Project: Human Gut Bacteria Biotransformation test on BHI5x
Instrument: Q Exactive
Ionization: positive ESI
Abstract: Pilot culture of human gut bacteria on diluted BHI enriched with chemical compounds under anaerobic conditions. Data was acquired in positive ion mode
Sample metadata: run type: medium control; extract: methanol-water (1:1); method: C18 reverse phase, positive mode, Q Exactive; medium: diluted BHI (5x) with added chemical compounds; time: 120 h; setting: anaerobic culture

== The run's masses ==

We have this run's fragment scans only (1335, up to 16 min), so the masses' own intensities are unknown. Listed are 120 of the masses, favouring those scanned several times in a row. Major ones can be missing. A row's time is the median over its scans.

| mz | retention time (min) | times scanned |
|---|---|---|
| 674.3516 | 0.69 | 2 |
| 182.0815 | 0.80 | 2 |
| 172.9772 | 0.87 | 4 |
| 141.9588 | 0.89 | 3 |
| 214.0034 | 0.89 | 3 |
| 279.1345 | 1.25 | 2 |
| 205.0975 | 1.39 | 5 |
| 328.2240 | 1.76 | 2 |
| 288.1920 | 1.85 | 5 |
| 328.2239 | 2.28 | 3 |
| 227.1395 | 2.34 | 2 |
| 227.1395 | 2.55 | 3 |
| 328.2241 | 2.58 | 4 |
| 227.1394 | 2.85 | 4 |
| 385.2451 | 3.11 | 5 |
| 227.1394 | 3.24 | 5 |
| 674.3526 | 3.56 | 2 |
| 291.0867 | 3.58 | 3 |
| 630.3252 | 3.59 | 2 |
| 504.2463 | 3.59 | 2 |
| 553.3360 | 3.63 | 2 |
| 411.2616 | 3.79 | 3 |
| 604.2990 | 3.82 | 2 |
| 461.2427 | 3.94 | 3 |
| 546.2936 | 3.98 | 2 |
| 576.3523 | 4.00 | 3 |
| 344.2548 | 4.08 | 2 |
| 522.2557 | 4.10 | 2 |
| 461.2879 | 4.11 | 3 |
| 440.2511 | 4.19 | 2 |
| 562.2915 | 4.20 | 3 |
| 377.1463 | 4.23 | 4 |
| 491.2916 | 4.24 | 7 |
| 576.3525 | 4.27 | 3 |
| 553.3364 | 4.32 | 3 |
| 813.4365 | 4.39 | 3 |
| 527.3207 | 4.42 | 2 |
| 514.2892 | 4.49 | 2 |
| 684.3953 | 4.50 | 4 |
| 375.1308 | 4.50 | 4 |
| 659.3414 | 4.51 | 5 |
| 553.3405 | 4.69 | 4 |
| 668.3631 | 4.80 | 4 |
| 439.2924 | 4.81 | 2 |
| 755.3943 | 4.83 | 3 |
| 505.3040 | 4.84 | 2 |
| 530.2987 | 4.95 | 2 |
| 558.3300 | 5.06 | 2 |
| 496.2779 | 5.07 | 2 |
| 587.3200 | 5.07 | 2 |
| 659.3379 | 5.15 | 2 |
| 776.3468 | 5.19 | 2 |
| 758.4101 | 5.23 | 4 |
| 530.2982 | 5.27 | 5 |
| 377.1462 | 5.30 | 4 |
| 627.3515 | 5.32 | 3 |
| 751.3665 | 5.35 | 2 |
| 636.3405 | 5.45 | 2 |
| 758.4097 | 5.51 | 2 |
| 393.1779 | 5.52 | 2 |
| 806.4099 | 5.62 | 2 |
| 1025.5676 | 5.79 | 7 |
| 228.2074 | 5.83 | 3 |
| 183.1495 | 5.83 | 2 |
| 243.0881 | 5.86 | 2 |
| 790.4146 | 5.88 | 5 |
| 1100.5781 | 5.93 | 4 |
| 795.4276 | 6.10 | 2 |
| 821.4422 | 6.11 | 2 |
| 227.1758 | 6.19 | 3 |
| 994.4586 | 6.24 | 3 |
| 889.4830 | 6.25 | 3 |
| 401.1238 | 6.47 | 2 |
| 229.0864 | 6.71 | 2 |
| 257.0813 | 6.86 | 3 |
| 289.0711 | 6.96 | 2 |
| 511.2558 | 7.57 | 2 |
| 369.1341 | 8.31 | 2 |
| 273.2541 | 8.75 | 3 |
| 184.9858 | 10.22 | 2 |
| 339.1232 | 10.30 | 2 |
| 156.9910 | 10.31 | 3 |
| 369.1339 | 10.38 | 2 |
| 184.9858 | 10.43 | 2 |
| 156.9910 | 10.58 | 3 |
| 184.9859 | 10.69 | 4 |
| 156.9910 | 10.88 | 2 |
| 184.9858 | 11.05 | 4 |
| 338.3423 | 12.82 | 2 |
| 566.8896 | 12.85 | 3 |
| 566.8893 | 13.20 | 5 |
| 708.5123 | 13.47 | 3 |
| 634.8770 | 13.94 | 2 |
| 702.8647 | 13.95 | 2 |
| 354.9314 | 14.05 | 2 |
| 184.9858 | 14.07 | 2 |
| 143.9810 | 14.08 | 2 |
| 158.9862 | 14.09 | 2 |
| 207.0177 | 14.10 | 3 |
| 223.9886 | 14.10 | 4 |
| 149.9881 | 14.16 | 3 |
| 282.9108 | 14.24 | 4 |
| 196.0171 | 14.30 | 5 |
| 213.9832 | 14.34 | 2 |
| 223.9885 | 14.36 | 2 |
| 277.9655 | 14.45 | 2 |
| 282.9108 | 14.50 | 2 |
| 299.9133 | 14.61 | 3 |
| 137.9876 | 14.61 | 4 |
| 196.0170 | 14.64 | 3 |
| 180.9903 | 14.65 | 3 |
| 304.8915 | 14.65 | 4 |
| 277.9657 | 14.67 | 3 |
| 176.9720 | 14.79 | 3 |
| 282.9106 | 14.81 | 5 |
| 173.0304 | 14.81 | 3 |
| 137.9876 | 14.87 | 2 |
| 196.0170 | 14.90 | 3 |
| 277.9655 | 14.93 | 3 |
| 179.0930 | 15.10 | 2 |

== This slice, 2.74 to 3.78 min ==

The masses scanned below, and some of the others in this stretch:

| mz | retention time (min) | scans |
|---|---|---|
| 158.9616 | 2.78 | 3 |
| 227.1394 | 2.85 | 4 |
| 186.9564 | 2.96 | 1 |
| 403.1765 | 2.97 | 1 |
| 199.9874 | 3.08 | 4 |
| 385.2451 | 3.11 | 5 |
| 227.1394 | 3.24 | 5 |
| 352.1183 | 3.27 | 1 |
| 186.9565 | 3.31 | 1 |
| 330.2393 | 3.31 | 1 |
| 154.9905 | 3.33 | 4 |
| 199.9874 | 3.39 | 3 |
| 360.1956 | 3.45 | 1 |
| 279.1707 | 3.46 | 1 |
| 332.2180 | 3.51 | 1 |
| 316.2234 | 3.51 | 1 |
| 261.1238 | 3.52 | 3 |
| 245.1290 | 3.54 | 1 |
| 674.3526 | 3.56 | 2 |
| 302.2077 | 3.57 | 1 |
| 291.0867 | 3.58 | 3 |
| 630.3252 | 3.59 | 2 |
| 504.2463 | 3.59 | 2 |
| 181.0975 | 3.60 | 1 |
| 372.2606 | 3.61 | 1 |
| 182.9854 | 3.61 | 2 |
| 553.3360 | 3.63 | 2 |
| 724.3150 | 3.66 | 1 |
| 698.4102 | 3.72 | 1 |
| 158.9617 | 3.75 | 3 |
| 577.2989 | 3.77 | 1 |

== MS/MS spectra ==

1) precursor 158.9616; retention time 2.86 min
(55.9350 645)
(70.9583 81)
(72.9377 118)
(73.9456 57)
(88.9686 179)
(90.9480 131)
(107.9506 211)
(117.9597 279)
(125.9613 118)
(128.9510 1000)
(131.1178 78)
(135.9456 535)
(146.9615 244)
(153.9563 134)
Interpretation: Reads as salt cluster ion. (p = 0.80)

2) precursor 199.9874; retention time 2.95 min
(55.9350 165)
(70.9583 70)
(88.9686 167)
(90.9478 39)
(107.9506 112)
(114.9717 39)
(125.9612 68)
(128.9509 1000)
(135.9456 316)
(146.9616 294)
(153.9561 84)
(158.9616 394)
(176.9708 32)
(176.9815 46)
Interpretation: Reads as inorganic or metal-containing ion. (p = 0.80)

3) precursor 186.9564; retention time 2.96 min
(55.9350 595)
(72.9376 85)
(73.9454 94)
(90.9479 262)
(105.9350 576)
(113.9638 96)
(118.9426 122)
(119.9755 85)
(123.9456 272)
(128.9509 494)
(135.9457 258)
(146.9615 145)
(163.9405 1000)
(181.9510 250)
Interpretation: Reads as inorganic or metal-containing ion. (p = 0.80)

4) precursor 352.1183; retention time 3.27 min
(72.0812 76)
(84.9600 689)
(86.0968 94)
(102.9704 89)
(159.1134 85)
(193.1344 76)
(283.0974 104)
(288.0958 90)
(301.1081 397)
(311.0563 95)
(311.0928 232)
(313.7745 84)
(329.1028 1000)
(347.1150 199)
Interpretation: No formula scored well. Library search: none.

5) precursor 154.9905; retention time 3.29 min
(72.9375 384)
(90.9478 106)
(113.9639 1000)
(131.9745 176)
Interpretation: Reads as inorganic or metal-containing ion. (p = 0.80)

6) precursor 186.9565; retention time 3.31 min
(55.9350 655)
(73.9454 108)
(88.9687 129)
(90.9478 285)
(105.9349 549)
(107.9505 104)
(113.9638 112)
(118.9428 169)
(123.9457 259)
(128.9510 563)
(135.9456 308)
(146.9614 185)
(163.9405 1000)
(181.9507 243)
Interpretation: Reads as inorganic or metal-containing ion. (p = 0.80)

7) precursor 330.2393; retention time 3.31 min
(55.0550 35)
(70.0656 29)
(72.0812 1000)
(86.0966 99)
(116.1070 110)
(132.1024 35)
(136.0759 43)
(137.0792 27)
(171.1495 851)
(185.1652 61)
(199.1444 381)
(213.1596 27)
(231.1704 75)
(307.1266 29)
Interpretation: C16H32N3O4+; most likely C16H31N3O4 as [M+H]+. No structure assigned. (p = 0.99).
Peak formulas, by exact mass: 72.0812: C4H10N+; 86.0966: C5H12N+; 116.1070: C6H14NO+; 136.0759: C8H10NO+; 171.1495: C9H19N2O+; 185.1652: C10H21N2O+; 199.1444: C10H19N2O2+; 231.1704: C11H23N2O3+ loss of C5H9NO
Ranked candidates for C16H31N3O4 [M+H]+: Val-Val-Leu, CC(C)CC(NC(=O)C(NC(=O)C(N)C(C)C)C(C)C)C(=O)O: 29%; Val-Val-Ile, CCC(C)C(NC(=O)C(NC(=O)C(N)C(C)C)C(C)C)C(=O)O: 18%; none of these: 53%

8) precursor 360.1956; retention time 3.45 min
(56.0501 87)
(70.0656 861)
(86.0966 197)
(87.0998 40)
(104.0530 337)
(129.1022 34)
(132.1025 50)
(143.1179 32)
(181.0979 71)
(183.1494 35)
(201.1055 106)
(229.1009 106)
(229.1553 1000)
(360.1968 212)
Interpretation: C16H30N3O4S+; most likely C16H29N3O4S as [M+H]+. No structure assigned. (p = 0.90). Likely class: Carboxylic acids and derivatives.
Peak formulas, by exact mass: 56.0501: C3H6N+; 70.0656: C4H8N+; 86.0966: C5H12N+; 104.0530: C4H10NS+; 132.1025: C6H14NO2+; 181.0979: C9H13N2O2+; 201.1055: C9H17N2OS+; 229.1009: C10H17N2O2S+; 229.1553: C11H21N2O3+; 360.1968: precursor
Ranked candidates for C16H29N3O4S [M+H]+: Met-Pro-Leu, CSCCC(N)C(=O)N1CCCC1C(=O)NC(CC(C)C)C(=O)O: 20%; Met-Pro-Ile, CCC(C)C(NC(=O)C1CCCN1C(=O)C(N)CCSC)C(=O)O: 17%; none of these: 63%

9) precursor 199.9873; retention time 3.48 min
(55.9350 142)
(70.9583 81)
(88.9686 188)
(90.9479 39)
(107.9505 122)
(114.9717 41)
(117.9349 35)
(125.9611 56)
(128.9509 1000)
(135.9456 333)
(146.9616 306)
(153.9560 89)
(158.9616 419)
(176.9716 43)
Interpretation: Reads as inorganic or metal-containing ion. (p = 0.80)

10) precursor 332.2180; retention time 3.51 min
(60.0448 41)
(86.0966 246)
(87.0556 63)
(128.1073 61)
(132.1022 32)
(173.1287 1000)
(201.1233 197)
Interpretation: C15H30N3O5+; most likely C15H29N3O5 as [M+H]+. No structure assigned. (p = 1.00). Likely class: Carboxylic acids and derivatives.
Peak formulas, by exact mass: 60.0448: C2H6NO+; 86.0966: C5H12N+; 87.0556: C3H7N2O+; 128.1073: C7H14NO+; 173.1287: C8H17N2O2+; 201.1233: C9H17N2O3+
Ranked candidates for C15H29N3O5 [M+H]+: Ser-Ile-Ile, CCC(C)C(NC(=O)C(NC(=O)C(N)CO)C(C)CC)C(=O)O: 16%; Ser-Ile-Leu, CCC(C)C(NC(=O)C(N)CO)C(=O)NC(CC(C)C)C(=O)O: 10%; Ser-Leu-Leu, CC(C)CC(NC(=O)C(CC(C)C)NC(=O)C(N)CO)C(=O)O: 4%; Ser-Leu-Ile, CCC(C)C(NC(=O)C(CC(C)C)NC(=O)C(N)CO)C(=O)O: 4%; none of these: 66%

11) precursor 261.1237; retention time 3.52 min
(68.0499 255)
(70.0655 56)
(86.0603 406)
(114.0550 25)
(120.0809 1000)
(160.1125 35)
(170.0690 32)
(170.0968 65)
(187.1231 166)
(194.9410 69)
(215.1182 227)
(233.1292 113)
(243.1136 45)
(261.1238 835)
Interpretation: Likely cyclo(-L-Phe-D-6-Hyp), O=C1C(Cc2ccccc2)N=C(O)C2(O)CCCN12 or a close isomer (C14H16N2O3, [M+H]+). (p = 0.74).
Peak formulas, by exact mass: 68.0499: C4H6N+; 70.0655: C4H8N+; 86.0603: C4H8NO+; 120.0809: C8H10N+; 170.0968: C12H12N+ loss of C2H5NO3; 187.1231: C12H15N2+ loss of C2H2O3; 215.1182: C13H15N2O+ loss of CH2O2; 233.1292: C13H17N2O2+ loss of CO; 243.1136: C14H15N2O2+ loss of H2O; 261.1238: precursor

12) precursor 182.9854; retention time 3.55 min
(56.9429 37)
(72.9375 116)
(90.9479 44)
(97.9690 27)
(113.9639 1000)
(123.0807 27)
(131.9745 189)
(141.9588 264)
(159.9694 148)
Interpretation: Reads as inorganic or metal-containing ion. (p = 0.80)

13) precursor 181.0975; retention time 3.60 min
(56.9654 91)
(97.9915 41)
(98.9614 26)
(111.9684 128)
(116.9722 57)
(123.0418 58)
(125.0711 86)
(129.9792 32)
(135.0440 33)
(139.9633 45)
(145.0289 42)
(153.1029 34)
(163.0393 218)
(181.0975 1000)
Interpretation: Ion formula probably C9H13N2O2+. May be an in-source fragment.

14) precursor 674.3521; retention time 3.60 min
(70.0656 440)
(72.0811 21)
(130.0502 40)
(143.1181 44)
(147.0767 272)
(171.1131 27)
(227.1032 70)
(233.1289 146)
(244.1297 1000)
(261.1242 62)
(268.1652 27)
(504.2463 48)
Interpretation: Tentatively CC(N)C(=O)NC(C(=O)N1CCCC1C(=O)NC(Cc1ccc(O)cc1)C(=O)N1CCCC1C(=O)NC(CCC(N)=O)C(=O)O)C(C)C or a related isomer (C32H47N7O9, [M+H]+). (p = 0.52). Likely class: Carboxylic acids and derivatives.
Peak formulas, by exact mass: 70.0656: C4H8N+; 130.0502: C5H8NO3+; 143.1181: C7H15N2O+; 147.0767: C5H11N2O3+; 227.1032: C10H15N2O4+; 233.1289: C13H17N2O2+; 244.1297: C10H18N3O4+; 261.1242: C14H17N2O3+; 504.2463: C24H34N5O7+
Ranked candidates for C32H47N7O9 [M+H]+: CC(N)C(=O)NC(C(=O)N1CCCC1C(=O)NC(Cc1ccc(O)cc1)C(=O)N1CCCC1C(=O)NC(CCC(N)=O)C(=O)O)C(C)C: 47%; none of these: 53%

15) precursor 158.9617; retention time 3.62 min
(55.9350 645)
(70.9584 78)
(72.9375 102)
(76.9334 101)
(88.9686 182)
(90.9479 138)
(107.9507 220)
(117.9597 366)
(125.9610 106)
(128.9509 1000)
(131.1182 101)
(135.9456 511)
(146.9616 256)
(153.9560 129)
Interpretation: Reads as salt cluster ion. (p = 0.80)

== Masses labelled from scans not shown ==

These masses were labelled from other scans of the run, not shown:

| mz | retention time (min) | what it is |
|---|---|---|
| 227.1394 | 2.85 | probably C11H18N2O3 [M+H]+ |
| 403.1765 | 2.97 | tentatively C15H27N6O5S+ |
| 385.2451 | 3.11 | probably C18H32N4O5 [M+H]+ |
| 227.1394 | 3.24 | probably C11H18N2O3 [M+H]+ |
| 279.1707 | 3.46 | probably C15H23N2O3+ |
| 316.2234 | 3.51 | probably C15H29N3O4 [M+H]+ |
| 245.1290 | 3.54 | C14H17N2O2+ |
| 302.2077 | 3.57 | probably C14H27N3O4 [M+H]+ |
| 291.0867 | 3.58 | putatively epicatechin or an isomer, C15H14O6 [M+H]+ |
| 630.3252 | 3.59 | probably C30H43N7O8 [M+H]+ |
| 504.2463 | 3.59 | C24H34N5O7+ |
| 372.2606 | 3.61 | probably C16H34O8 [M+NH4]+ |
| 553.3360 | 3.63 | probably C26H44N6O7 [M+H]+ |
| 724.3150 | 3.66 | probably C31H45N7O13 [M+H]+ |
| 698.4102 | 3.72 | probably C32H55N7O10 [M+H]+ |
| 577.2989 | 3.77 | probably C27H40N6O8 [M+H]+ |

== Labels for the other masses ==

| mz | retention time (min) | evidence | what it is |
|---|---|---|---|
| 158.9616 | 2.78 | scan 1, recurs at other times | probably a salt cluster ion (perhaps background, or a peak's tail) |
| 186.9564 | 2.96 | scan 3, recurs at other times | probably an inorganic or metal-containing ion (perhaps background, or a peak's tail) |
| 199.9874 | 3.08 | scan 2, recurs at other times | probably an inorganic or metal-containing ion (perhaps background, or a peak's tail) |
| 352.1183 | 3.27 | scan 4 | unlabelled |
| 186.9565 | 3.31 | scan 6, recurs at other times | probably an inorganic or metal-containing ion (perhaps background, or a peak's tail) |
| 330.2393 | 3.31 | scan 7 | probably C16H31N3O4 [M+H]+ |
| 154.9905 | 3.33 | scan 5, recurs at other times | probably an inorganic or metal-containing ion (perhaps background, or a peak's tail) |
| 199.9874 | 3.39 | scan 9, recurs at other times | probably an inorganic or metal-containing ion (perhaps background, or a peak's tail) |
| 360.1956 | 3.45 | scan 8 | probably C16H29N3O4S [M+H]+ |
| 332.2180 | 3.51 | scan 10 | probably C15H29N3O5 [M+H]+ |
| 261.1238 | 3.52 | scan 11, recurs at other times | likely cyclo(-L-Phe-D-6-Hyp) or an isomer, C14H16N2O3 [M+H]+ (perhaps background, or a peak's tail) |
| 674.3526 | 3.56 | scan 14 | tentatively CC(N)C(=O)NC(C(=O)N1CCCC1C(=O)NC(Cc1ccc(O)cc1)C(=O)N1CCCC1C(=O)NC(CCC(N)=O)C(=O)O)C(C)C or an isomer, C32H47N7O9 [M+H]+ |
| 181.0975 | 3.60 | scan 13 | tentatively C9H13N2O2+ |
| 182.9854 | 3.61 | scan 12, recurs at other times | probably an inorganic or metal-containing ion (perhaps background, or a peak's tail) |
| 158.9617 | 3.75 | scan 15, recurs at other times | probably a salt cluster ion (perhaps background, or a peak's tail) |